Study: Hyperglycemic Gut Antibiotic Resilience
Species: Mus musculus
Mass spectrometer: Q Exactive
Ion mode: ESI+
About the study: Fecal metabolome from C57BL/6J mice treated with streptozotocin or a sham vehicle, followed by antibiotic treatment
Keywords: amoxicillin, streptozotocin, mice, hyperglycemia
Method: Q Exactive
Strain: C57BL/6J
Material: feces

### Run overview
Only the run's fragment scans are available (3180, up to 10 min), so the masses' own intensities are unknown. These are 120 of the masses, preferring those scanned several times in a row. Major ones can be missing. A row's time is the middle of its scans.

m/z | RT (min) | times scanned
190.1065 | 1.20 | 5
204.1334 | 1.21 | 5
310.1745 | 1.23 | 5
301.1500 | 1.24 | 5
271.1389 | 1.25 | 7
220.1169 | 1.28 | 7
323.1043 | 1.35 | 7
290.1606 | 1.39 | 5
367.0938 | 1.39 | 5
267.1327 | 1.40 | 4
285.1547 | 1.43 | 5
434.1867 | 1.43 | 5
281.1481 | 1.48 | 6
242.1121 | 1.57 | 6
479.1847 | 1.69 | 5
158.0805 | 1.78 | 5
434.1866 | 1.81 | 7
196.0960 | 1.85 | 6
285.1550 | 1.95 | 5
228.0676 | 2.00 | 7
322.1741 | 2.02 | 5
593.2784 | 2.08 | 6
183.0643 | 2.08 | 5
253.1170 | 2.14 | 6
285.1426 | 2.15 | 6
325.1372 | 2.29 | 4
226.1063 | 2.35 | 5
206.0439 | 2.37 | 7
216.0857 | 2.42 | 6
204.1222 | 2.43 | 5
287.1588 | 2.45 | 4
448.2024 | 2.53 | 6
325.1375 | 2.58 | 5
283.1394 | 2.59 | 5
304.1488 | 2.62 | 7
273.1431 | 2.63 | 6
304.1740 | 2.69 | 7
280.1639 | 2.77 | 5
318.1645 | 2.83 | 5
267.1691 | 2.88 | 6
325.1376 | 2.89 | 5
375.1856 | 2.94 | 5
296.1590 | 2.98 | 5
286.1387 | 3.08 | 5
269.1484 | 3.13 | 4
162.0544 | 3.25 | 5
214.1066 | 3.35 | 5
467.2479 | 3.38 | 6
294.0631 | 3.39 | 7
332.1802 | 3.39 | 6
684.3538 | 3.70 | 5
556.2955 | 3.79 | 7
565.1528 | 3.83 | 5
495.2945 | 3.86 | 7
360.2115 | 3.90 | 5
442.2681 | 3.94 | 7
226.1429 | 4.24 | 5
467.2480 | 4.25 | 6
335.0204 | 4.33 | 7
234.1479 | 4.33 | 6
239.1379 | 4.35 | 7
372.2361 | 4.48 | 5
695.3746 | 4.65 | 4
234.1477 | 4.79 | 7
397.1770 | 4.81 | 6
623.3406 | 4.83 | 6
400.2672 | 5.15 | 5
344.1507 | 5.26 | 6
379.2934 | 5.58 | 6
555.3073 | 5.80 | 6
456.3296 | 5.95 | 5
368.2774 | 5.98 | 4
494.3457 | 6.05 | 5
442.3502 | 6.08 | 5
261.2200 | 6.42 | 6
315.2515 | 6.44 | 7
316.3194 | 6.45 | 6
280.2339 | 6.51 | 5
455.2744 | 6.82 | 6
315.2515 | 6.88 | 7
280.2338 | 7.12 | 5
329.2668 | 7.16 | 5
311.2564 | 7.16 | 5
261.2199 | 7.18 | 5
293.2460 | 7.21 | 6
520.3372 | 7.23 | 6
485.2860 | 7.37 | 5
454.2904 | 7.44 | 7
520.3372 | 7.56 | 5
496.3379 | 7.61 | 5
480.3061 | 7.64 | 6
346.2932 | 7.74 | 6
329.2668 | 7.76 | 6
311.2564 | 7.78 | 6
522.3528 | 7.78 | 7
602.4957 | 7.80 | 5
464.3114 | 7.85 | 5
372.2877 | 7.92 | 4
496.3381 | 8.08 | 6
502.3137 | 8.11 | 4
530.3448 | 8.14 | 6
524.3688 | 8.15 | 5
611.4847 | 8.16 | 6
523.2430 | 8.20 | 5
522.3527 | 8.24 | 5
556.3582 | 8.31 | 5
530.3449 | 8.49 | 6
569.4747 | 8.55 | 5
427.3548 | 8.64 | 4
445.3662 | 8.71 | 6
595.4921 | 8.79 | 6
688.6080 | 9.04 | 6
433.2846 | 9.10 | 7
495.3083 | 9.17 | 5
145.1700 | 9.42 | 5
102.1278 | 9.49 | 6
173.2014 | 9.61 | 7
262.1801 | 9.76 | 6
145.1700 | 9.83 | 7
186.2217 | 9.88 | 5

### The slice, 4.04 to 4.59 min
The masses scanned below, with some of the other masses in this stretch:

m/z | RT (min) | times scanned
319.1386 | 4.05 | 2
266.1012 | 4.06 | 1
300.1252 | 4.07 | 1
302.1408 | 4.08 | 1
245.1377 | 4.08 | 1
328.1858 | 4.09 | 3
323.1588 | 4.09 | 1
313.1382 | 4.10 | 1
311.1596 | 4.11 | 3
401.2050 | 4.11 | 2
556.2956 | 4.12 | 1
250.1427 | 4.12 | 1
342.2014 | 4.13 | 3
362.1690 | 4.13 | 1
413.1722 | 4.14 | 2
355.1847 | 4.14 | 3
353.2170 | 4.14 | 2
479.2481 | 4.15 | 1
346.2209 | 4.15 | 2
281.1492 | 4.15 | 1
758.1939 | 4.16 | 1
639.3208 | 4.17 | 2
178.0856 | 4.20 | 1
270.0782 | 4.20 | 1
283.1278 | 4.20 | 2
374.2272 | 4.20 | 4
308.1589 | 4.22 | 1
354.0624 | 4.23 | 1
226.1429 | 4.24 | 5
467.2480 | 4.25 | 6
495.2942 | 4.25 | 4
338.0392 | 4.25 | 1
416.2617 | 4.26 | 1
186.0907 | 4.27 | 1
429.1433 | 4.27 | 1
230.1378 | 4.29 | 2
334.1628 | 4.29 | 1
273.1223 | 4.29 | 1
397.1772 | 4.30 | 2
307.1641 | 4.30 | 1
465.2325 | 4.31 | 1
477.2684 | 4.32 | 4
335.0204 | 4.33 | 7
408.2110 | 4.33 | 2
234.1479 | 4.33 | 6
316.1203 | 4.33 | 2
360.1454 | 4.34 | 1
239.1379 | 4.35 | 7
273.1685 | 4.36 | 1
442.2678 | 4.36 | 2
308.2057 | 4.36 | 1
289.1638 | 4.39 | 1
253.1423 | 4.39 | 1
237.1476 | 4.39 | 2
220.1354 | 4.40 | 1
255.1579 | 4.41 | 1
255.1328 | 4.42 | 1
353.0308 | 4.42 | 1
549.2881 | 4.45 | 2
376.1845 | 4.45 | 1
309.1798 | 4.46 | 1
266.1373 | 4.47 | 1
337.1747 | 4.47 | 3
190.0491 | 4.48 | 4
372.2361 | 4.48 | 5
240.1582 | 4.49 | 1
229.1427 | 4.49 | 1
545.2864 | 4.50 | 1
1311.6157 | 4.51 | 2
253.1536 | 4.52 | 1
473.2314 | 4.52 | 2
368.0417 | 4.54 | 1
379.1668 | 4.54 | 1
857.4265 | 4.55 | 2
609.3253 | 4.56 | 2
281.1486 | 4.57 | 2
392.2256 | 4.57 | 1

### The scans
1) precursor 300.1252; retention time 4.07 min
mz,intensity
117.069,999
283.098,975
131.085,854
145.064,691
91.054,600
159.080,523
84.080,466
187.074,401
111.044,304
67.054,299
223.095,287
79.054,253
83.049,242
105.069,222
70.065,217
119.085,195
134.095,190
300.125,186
Ion formula C14H22NO4S+; adduct and structure open.
Peak formulas, by exact mass:
300.125 = C14H22NO4S+ precursor
283.098 = C14H19O4S+ (loss of NH3)
223.095 = C12H15O4+ (loss of C2H7NS)
187.074 = C12H11O2+
159.080 = C11H11O+
145.064 = C10H9O+
131.085 = C10H11+
119.085 = C9H11+
117.069 = C9H9+
111.044 = C6H7O2+
105.069 = C8H9+
91.054 = C7H7+
83.049 = C5H7O+
79.054 = C6H7+
67.054 = C5H7+

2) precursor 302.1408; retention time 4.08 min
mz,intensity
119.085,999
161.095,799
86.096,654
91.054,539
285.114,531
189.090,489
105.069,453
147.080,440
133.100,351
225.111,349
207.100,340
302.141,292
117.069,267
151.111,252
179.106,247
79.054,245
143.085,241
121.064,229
Ion formula C14H24NO4S+; adduct and structure open.
Peak formulas, by exact mass:
302.141 = C14H24NO4S+ precursor
285.114 = C14H21O4S+ (loss of NH3)
225.111 = C12H17O4+ (loss of C2H7NS)
207.100 = C12H15O3+
189.090 = C12H13O2+
179.106 = C11H15O2+
161.095 = C11H13O+
151.111 = C10H15O+
147.080 = C10H11O+
143.085 = C11H11+
133.100 = C10H13+
121.064 = C8H9O+
119.085 = C9H11+
117.069 = C9H9+
105.069 = C8H9+
91.054 = C7H7+
79.054 = C6H7+

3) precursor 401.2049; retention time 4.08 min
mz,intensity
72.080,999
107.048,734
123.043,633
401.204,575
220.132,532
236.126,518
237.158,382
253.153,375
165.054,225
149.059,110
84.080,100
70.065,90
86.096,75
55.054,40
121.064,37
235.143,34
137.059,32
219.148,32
Ion C22H29N2O5+, likely [M+H]+ of C22H28N2O5; structure open. Class: Phenols.
Possible structures for C22H28N2O5 [M+H]+ (probability):
0.21 O=C(CCc1ccc(O)cc1)NCCCCNC(=O)CCc1ccc(O)c(O)c1 (in silico)
0.79 none of these
Peak formulas, by exact mass:
401.204 = C22H29N2O5+ precursor
253.153 = C13H21N2O3+
237.158 = C13H21N2O2+
236.126 = C13H18NO3+
220.132 = C13H18NO2+
165.054 = C9H9O3+
149.059 = C9H9O2+
123.043 = C7H7O2+
107.048 = C7H7O+
86.096 = C5H12N+
84.080 = C5H10N+
72.080 = C4H10N+
70.065 = C4H8N+

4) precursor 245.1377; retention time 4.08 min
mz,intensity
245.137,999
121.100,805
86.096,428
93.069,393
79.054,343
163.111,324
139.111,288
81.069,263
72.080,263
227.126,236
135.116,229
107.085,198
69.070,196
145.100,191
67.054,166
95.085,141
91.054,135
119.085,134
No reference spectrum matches. No formula scored well. Losses from the precursor: H2O to 227.126. Fragments with one fitting formula: 139.111 C9H15O+, 135.116 C10H15+, 121.100 C9H13+, 107.085 C8H11+, 95.085 C7H11+, 93.069 C7H9+, 86.096 C5H12N+, 81.069 C6H9+, 79.054 C6H7+, 72.080 C4H10N+, 69.070 C5H9+, 67.054 C5H7+.

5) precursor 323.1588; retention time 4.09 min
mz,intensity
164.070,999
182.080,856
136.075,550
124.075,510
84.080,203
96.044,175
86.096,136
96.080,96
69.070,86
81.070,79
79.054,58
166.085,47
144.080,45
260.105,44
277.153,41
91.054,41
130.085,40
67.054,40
Best ion formula, uncertain: C16H23N2O5+. This ion alone may not settle the call.
Peak formulas, by exact mass:
277.153 = C15H21N2O3+ (loss of CH2O2)
182.080 = C9H12NO3+
166.085 = C9H12NO2+
164.070 = C9H10NO2+
144.080 = C10H10N+
136.075 = C8H10NO+
130.085 = C6H12NO2+
124.075 = C7H10NO+
96.080 = C6H10N+
96.044 = C5H6NO+
91.054 = C7H7+
86.096 = C5H12N+
84.080 = C5H10N+
81.070 = C6H9+
79.054 = C6H7+
69.070 = C5H9+
67.054 = C5H7+

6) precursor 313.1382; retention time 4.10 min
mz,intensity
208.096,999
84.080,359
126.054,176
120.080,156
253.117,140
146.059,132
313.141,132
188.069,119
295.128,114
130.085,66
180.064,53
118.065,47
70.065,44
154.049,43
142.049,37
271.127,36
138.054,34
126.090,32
Ion C14H21N2O6+, likely [M+H]+ of C14H20N2O6; structure open. Class: Carboxylic acids and derivatives.
Possible structures for C14H20N2O6 [M+H]+ (probability):
0.14 CC(=O)NC(CCCCn1cc(O)c(=O)cc1CO)C(=O)O (in silico)
0.04 CCOc1c(NCCCCC(NC(C)=O)C(=O)O)c(=O)c1=O (in silico)
0.03 CC(=O)NC(CCCCNCc1cc(=O)c(O)co1)C(=O)O (in silico)
0.79 none of these
Peak formulas, by exact mass:
313.141 = C14H21N2O6+ precursor
295.128 = C14H19N2O5+ (loss of H2O)
253.117 = C12H17N2O4+ (loss of C2H4O2)
208.096 = C11H14NO3+
188.069 = C11H10NO2+
180.064 = C9H10NO3+
154.049 = C7H8NO3+
146.059 = C9H8NO+
130.085 = C6H12NO2+
126.054 = C6H8NO2+
120.080 = C8H10N+
118.065 = C8H8N+
84.080 = C5H10N+
70.065 = C4H8N+

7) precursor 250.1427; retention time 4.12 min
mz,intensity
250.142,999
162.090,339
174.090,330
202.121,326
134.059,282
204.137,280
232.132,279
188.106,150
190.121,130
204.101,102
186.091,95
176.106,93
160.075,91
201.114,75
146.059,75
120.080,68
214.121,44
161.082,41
Ion formula C14H20NO3+; adduct and structure open.
Peak formulas, by exact mass:
250.142 = C14H20NO3+ precursor
232.132 = C14H18NO2+ (loss of H2O)
214.121 = C14H16NO+ (loss of 2 H2O)
204.137 = C13H18NO+ (loss of CH2O2)
204.101 = C12H14NO2+ (loss of C2H6O)
202.121 = C13H16NO+ (loss of CH4O2)
201.114 = C13H15NO+•
190.121 = C12H16NO+ (loss of C2H4O2)
188.106 = C12H14NO+ (loss of C2H6O2)
186.091 = C12H12NO+
176.106 = C11H14NO+ (loss of C3H6O2)
174.090 = C11H12NO+ (loss of C3H8O2)
162.090 = C10H12NO+ (loss of C4H8O2)
161.082 = C10H11NO+•
160.075 = C10H10NO+ (loss of C4H10O2)
146.059 = C9H8NO+
134.059 = C8H8NO+
120.080 = C8H10N+

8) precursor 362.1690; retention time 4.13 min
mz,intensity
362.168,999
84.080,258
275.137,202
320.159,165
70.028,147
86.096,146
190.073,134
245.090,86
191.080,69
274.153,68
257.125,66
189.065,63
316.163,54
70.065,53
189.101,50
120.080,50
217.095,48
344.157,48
Best ion formula, uncertain: C18H24N3O5+.
Peak formulas, by exact mass:
362.168 = C18H24N3O5+ precursor
320.159 = C16H22N3O4+ (loss of C2H2O)
316.163 = C17H22N3O3+ (loss of CH2O2)
275.137 = C15H19N2O3+ (loss of C3H5NO2)
274.153 = C15H20N3O2+ (loss of C3H4O3)
257.125 = C12H19NO5+•
245.090 = C13H13N2O3+
217.095 = C12H13N2O2+
191.080 = C10H11N2O2+
190.073 = C10H10N2O2+•
189.101 = C11H13N2O+
189.065 = C10H9N2O2+
120.080 = C8H10N+
86.096 = C5H12N+
84.080 = C5H10N+
70.065 = C4H8N+
70.028 = C3H4NO+

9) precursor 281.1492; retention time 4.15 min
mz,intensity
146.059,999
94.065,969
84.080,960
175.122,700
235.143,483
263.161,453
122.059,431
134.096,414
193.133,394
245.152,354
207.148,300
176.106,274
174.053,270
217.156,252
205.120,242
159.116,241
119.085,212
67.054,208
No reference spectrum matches. Formula candidates: C14H21N2O4+ 0.39. Losses from the precursor: CH2O2 to 235.143, C2H2O3 to 207.148. Fragments with one fitting formula: 159.116 C12H15+, 134.096 C9H12N+, 122.059 C7H8NO+, 119.085 C9H11+, 94.065 C6H8N+, 84.080 C5H10N+, 67.054 C5H7+.

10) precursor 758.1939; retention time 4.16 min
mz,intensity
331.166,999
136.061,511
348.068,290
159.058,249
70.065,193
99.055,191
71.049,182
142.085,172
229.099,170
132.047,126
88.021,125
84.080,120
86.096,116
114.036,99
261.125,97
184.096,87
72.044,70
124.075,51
Ion formula C25H42N7O14P2S+; adduct and structure open.
Peak formulas, by exact mass:
159.058 = C6H11N2OS+
142.085 = C7H12NO2+
136.061 = C5H6N5+
132.047 = C5H10NOS+
124.075 = C7H10NO+
114.036 = C5H8NS+
99.055 = C4H7N2O+
88.021 = C3H6NS+
86.096 = C5H12N+
84.080 = C5H10N+
72.044 = C3H6NO+
71.049 = C4H7O+
70.065 = C4H8N+

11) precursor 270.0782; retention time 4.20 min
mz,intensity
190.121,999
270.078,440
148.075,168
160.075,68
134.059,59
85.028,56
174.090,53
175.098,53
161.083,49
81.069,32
Best ion formula, uncertain: C12H16NO4S+.
Possible structures for C12H15NO4S [M+H]+ (probability):
0.13 CC1=CC(C)(C)Nc2ccc(OS(=O)(=O)O)cc21 (in silico)
0.87 none of these
Peak formulas, by exact mass:
270.078 = C12H16NO4S+ precursor
190.121 = C12H16NO+ (loss of SO3)
174.090 = C11H12NO+ (loss of CH4O3S)
160.075 = C10H10NO+
148.075 = C9H10NO+
134.059 = C8H8NO+
85.028 = C4H5O2+

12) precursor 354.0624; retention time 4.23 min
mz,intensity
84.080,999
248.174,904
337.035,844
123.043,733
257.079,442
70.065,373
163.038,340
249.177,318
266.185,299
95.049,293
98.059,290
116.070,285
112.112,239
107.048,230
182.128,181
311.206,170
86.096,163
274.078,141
Best ion formula, uncertain: C15H16NO7S+.
Peak formulas, by exact mass:
337.035 = C15H13O7S+ (loss of NH3)
257.079 = C15H13O4+ (loss of H3NO3S)
163.038 = C9H7O3+
123.043 = C7H7O2+
116.070 = C5H10NO2+
107.048 = C7H7O+
98.059 = C5H8NO+
95.049 = C6H7O+
84.080 = C5H10N+
70.065 = C4H8N+

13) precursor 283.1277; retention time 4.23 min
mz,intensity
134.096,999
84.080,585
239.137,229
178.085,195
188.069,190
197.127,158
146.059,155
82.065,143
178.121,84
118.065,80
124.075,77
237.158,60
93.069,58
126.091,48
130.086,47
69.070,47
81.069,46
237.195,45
Best ion formula, uncertain: C13H19N2O5+. This scan alone may not settle the call.
Peak formulas, by exact mass:
239.137 = C12H19N2O3+ (loss of CO2)
197.127 = C10H17N2O2+ (loss of C3H2O3)
188.069 = C11H10NO2+
178.121 = C11H16NO+
178.085 = C10H12NO2+
146.059 = C9H8NO+
134.096 = C9H12N+
130.086 = C6H12NO2+
126.091 = C7H12NO+
124.075 = C7H10NO+
118.065 = C8H8N+
93.069 = C7H9+
84.080 = C5H10N+
82.065 = C5H8N+
81.069 = C6H9+
69.070 = C5H9+

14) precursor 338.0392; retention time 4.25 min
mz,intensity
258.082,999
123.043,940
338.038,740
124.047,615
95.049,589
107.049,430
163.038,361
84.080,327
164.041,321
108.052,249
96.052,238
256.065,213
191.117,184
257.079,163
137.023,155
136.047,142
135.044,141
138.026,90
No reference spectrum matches. No formula scored well. Losses from the precursor: SO3 to 258.082. Fragments with one fitting formula: 123.043 C7H7O2+, 107.049 C7H7O+, 95.049 C6H7O+, 84.080 C5H10N+.

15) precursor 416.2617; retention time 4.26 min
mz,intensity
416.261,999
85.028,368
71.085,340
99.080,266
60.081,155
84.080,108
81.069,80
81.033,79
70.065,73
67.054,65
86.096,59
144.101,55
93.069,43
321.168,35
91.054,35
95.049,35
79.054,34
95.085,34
A weak lead: CAR 14:2;O3, C21H37NO7, [M+H]+.
Peak formulas, by exact mass:
416.261 = C21H38NO7+ precursor
321.168 = C18H25O5+
144.101 = C7H14NO2+
99.080 = C6H11O+
95.085 = C7H11+
95.049 = C6H7O+
93.069 = C7H9+
91.054 = C7H7+
86.096 = C5H12N+
85.028 = C4H5O2+
84.080 = C5H10N+
81.069 = C6H9+
81.033 = C5H5O+
79.054 = C6H7+
71.085 = C5H11+
70.065 = C4H8N+
67.054 = C5H7+
60.081 = C3H10N+

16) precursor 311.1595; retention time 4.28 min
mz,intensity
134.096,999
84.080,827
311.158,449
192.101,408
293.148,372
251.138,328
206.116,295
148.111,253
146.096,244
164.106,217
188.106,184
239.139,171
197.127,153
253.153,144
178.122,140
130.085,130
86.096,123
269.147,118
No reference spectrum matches. Formula candidates: C15H23N2O5+ 0.85. The first would be C15H22N2O5 as [M+H]+. Assuming C15H23N2O5+: assigned product ions: 293.148 C15H21N2O4+, 269.147 C13H21N2O4+, 253.153 C13H21N2O3+, 251.138 C13H19N2O3+, 206.116 C12H16NO2+, 197.127 C10H17N2O2+, 192.101 C11H14NO2+, 188.106 C12H14NO+, 178.122 C11H16NO+, 164.106 C10H14NO+, 148.111 C10H14N+, 146.096 C10H12N+, 134.096 C9H12N+, 130.085 C6H12NO2+, 86.096 C5H12N+, 84.080 C5H10N+. Losses from the precursor: C2H4O2 to 251.138.

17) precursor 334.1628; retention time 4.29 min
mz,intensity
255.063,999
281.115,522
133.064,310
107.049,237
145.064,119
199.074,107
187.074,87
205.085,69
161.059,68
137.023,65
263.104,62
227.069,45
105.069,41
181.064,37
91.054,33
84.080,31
Best ion formula, uncertain: C18H24NO5+.
Peak formulas, by exact mass:
281.115 = C18H17O3+ (loss of 2 H2O + NH3)
263.104 = C18H15O2+
205.085 = C12H13O3+
199.074 = C13H11O2+
187.074 = C12H11O2+
161.059 = C10H9O2+
145.064 = C10H9O+
137.023 = C7H5O3+
133.064 = C9H9O+
107.049 = C7H7O+
105.069 = C8H9+

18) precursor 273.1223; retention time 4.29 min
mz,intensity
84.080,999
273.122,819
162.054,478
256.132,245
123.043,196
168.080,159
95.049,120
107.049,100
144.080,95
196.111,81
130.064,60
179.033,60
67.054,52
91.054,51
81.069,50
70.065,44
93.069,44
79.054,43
Best ion formula, uncertain: C15H17N2O3+. This scan alone may not settle the call.
Peak formulas, by exact mass:
273.122 = C15H17N2O3+ precursor
196.111 = C14H14N+ (loss of CH3NO3)
168.080 = C12H10N+
162.054 = C9H8NO2+
144.080 = C10H10N+
130.064 = C9H8N+
123.043 = C7H7O2+
107.049 = C7H7O+
95.049 = C6H7O+
93.069 = C7H9+
91.054 = C7H7+
84.080 = C5H10N+
81.069 = C6H9+
79.054 = C6H7+
70.065 = C4H8N+
67.054 = C5H7+

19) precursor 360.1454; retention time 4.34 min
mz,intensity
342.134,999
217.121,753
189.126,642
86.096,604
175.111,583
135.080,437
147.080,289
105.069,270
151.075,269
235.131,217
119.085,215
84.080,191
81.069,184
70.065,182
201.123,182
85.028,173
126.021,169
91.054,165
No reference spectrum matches. Formula candidates: C19H23ClN3O2+ 0.56; C16H26NO6S+ 0.42. The first would be C19H22ClN3O2 as [M+H]+. Assuming C19H23ClN3O2+: peaks explained: 342.134 C19H21ClN3O+, 217.121 C14H17O2+, 189.126 C13H17O+, 175.111 C12H15O+, 151.075 C9H11O2+, 147.080 C10H11O+, 135.080 C9H11O+, 119.085 C9H11+, 105.069 C8H9+, 91.054 C7H7+, 86.096 C5H12N+, 85.028 C4H5O2+, 84.080 C5H10N+, 81.069 C6H9+, 70.065 C4H8N+. Losses from the precursor: H2O to 342.134.

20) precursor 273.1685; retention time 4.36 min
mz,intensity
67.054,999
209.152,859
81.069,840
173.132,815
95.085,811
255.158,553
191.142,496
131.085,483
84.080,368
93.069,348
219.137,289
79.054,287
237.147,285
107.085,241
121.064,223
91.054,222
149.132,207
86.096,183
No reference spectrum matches. No formula scored well. Losses from the precursor: H2O to 255.158, 2 H2O to 237.147, 3 H2O to 219.137, CH2O2 + H2O to 209.152. Fragments with one fitting formula: 149.132 C11H17+, 107.085 C8H11+, 95.085 C7H11+, 93.069 C7H9+, 86.096 C5H12N+, 84.080 C5H10N+, 81.069 C6H9+, 79.054 C6H7+, 67.054 C5H7+.

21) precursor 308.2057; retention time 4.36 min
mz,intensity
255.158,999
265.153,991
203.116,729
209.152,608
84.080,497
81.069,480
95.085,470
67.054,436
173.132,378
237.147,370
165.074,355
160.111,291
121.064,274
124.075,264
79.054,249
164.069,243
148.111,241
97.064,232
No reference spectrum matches. No formula scored well. Fragments with one fitting formula: 97.064 C6H9O+, 95.085 C7H11+, 84.080 C5H10N+, 81.069 C6H9+, 79.054 C6H7+, 67.054 C5H7+.

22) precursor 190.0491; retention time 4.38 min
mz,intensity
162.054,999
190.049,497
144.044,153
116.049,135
[M+H]+ of C10H7NO3; a weak lead is Kynurenic acid, O=C(O)c1cc(=O)c2ccccc2[nH]1 or something close to it. Class: Quinolines and derivatives.
Possible structures for C10H7NO3 [M+H]+ (probability):
0.40 Kynurenic acid, O=C(O)c1cc(=O)c2ccccc2[nH]1
0.05 8-hydroxy-2-quinolinecarboxylic acid, O=C(O)c1ccc2cccc(O)c2n1
0.55 none of these
Peak formulas, by exact mass:
190.049 = C10H8NO3+ precursor
162.054 = C9H8NO2+ (loss of CO)
144.044 = C9H6NO+ (loss of CH2O2)
116.049 = C8H6N+ (loss of C2H2O3)

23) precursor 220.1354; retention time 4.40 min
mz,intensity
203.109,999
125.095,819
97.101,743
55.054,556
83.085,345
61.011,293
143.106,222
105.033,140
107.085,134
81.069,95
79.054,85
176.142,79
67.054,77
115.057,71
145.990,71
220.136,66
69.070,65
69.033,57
Best ion formula, uncertain: C10H22NO2S+. This spectrum alone may not be enough to confirm it.
Peak formulas, by exact mass:
220.136 = C10H22NO2S+ precursor
203.109 = C10H19O2S+ (loss of NH3)
143.106 = C8H15O2+ (loss of C2H7NS)
125.095 = C8H13O+
115.057 = C6H11S+
107.085 = C8H11+
97.101 = C7H13+
83.085 = C6H11+
81.069 = C6H9+
79.054 = C6H7+
69.070 = C5H9+
69.033 = C4H5O+
67.054 = C5H7+
61.011 = C2H5S+
55.054 = C4H7+

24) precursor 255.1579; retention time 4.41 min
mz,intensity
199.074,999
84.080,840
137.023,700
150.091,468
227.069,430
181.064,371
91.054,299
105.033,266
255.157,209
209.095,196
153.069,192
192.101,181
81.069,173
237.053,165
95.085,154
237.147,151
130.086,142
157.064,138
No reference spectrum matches. No formula scored well. Losses from the precursor: H2O to 237.147. Fragments with one fitting formula: 95.085 C7H11+, 91.054 C7H7+, 84.080 C5H10N+, 81.069 C6H9+.

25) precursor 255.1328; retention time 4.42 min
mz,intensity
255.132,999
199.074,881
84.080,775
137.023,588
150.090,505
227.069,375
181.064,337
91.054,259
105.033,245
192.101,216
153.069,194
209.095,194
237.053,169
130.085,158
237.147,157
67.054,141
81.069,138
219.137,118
Best ion formula, uncertain: C12H19N2O4+. This spectrum alone may not be enough to confirm it.
Peak formulas, by exact mass:
255.132 = C12H19N2O4+ precursor
192.101 = C11H14NO2+ (loss of CH5NO2)
150.090 = C9H12NO+
137.023 = C7H5O3+
130.085 = C6H12NO2+
105.033 = C7H5O+
91.054 = C7H7+
84.080 = C5H10N+
81.069 = C6H9+
67.054 = C5H7+

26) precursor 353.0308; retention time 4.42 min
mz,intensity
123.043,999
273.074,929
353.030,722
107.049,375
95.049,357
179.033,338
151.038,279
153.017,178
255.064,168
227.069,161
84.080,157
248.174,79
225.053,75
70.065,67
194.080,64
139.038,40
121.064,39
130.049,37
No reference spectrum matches. No formula scored well. Losses from the precursor: SO3 to 273.074. Fragments with one fitting formula: 123.043 C7H7O2+, 107.049 C7H7O+, 95.049 C6H7O+, 84.080 C5H10N+, 70.065 C4H8N+.

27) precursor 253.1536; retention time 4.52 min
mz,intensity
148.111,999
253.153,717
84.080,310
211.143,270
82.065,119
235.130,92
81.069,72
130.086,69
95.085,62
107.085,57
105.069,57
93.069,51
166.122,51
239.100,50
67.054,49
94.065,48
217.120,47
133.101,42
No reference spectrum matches. Formula candidates: C13H21N2O3+ 0.46. Losses from the precursor: C2H2O to 211.143. Fragments with one fitting formula: 166.122 C10H16NO+, 148.111 C10H14N+, 130.086 C6H12NO2+, 107.085 C8H11+, 105.069 C8H9+, 95.085 C7H11+, 93.069 C7H9+, 84.080 C5H10N+, 82.065 C5H8N+, 81.069 C6H9+.

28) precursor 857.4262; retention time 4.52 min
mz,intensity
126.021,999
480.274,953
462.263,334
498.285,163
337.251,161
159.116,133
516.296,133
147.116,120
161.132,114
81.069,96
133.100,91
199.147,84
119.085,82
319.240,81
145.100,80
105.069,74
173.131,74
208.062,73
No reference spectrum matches. No formula scored well. Fragments with one fitting formula: 173.131 C13H17+, 161.132 C12H17+, 159.116 C12H15+, 147.116 C11H15+, 145.100 C11H13+, 133.100 C10H13+, 119.085 C9H11+, 105.069 C8H9+, 81.069 C6H9+.

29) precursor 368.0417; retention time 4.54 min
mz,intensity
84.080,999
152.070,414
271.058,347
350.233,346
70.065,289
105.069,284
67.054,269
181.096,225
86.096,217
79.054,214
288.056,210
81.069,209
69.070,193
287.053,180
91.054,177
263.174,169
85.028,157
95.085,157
Ion formula C15H14NO8S+; adduct and structure open. This scan alone may not settle the call.
Peak formulas, by exact mass:
287.053 = C15H11O6+ (loss of H3NO2S)
271.058 = C15H11O5+ (loss of H3NO3S)
152.070 = C8H10NO2+
105.069 = C8H9+
91.054 = C7H7+
85.028 = C4H5O2+
81.069 = C6H9+
79.054 = C6H7+
69.070 = C5H9+
67.054 = C5H7+

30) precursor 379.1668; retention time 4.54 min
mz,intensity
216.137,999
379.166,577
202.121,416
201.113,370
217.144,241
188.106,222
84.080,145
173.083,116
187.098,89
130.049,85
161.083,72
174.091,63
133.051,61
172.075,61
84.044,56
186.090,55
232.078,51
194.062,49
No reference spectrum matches. Formula candidates: C19H27N2O4S+ 0.62. The first would be C19H26N2O4S as [M+H]+. Assuming C19H27N2O4S+: assigned product ions: 232.078 C13H14NOS+, 216.137 C14H18NO+, 202.121 C13H16NO+, 194.062 C10H12NOS+, 188.106 C12H14NO+, 186.090 C12H12NO+, 174.091 C11H12NO+, 172.075 C11H10NO+, 130.049 C5H8NO3+, 84.080 C5H10N+, 84.044 C4H6NO+.

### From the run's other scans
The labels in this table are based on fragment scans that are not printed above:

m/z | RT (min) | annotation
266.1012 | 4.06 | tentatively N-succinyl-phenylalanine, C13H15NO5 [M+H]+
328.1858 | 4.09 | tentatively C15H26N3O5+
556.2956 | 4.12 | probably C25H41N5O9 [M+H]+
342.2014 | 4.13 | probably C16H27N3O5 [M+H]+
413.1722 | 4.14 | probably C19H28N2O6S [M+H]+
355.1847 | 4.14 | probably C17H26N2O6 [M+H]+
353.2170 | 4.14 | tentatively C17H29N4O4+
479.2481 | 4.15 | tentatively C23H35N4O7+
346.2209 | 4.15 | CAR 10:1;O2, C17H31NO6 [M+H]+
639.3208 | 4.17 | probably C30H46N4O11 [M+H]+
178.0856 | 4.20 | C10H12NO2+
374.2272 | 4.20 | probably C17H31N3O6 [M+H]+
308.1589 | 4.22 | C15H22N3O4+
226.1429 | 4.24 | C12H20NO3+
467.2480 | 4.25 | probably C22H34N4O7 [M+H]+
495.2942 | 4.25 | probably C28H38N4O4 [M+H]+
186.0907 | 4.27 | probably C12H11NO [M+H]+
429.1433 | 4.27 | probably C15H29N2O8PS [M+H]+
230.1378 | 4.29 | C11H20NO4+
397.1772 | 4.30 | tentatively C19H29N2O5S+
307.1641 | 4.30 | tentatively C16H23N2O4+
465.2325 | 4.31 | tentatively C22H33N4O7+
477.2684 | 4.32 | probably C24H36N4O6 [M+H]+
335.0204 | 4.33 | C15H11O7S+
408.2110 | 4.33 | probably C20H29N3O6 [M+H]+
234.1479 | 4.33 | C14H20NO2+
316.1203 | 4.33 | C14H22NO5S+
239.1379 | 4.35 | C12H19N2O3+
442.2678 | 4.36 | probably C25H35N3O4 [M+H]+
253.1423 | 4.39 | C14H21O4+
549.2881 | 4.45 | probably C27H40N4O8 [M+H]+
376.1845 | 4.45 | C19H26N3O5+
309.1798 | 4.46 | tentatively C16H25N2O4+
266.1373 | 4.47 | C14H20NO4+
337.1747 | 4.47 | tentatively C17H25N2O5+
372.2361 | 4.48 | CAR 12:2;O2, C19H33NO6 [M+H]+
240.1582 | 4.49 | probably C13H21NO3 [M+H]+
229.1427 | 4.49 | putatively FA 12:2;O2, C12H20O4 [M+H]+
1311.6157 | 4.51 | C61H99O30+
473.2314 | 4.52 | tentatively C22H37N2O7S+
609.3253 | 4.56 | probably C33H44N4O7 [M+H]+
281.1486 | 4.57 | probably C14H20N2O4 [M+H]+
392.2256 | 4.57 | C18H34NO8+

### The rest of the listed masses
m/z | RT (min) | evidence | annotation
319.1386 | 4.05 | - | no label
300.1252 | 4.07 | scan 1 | C14H22NO4S+
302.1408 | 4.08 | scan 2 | C14H24NO4S+
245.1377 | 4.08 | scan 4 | no label
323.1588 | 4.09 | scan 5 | tentatively C16H23N2O5+
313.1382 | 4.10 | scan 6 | probably C14H20N2O6 [M+H]+
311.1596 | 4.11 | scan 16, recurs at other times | no label (perhaps background, or a peak's tail)
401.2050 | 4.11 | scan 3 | probably C22H28N2O5 [M+H]+
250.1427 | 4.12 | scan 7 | C14H20NO3+
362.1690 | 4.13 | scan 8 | tentatively C18H24N3O5+
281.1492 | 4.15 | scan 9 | no label
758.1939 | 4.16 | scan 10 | C25H42N7O14P2S+
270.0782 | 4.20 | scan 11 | tentatively C12H16NO4S+
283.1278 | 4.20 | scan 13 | tentatively C13H19N2O5+
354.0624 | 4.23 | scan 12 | tentatively C15H16NO7S+
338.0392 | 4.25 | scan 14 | no label
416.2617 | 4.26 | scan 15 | tentatively CAR 14:2;O3, C21H37NO7 [M+H]+
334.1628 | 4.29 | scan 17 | tentatively C18H24NO5+
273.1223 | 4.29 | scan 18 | tentatively C15H17N2O3+
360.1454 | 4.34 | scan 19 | no label
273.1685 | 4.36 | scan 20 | no label
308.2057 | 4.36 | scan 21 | no label
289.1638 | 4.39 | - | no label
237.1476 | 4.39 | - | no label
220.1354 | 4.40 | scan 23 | tentatively C10H22NO2S+
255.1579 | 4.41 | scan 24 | no label
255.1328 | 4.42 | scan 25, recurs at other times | tentatively C12H19N2O4+ (perhaps background, or a peak's tail)
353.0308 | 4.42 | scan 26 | no label
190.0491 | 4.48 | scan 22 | tentatively Kynurenic acid or an isomer, C10H7NO3 [M+H]+
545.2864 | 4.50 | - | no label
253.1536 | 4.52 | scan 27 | no label
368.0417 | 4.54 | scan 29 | probably C15H14NO8S+
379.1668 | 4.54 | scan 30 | no label
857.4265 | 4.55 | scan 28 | no label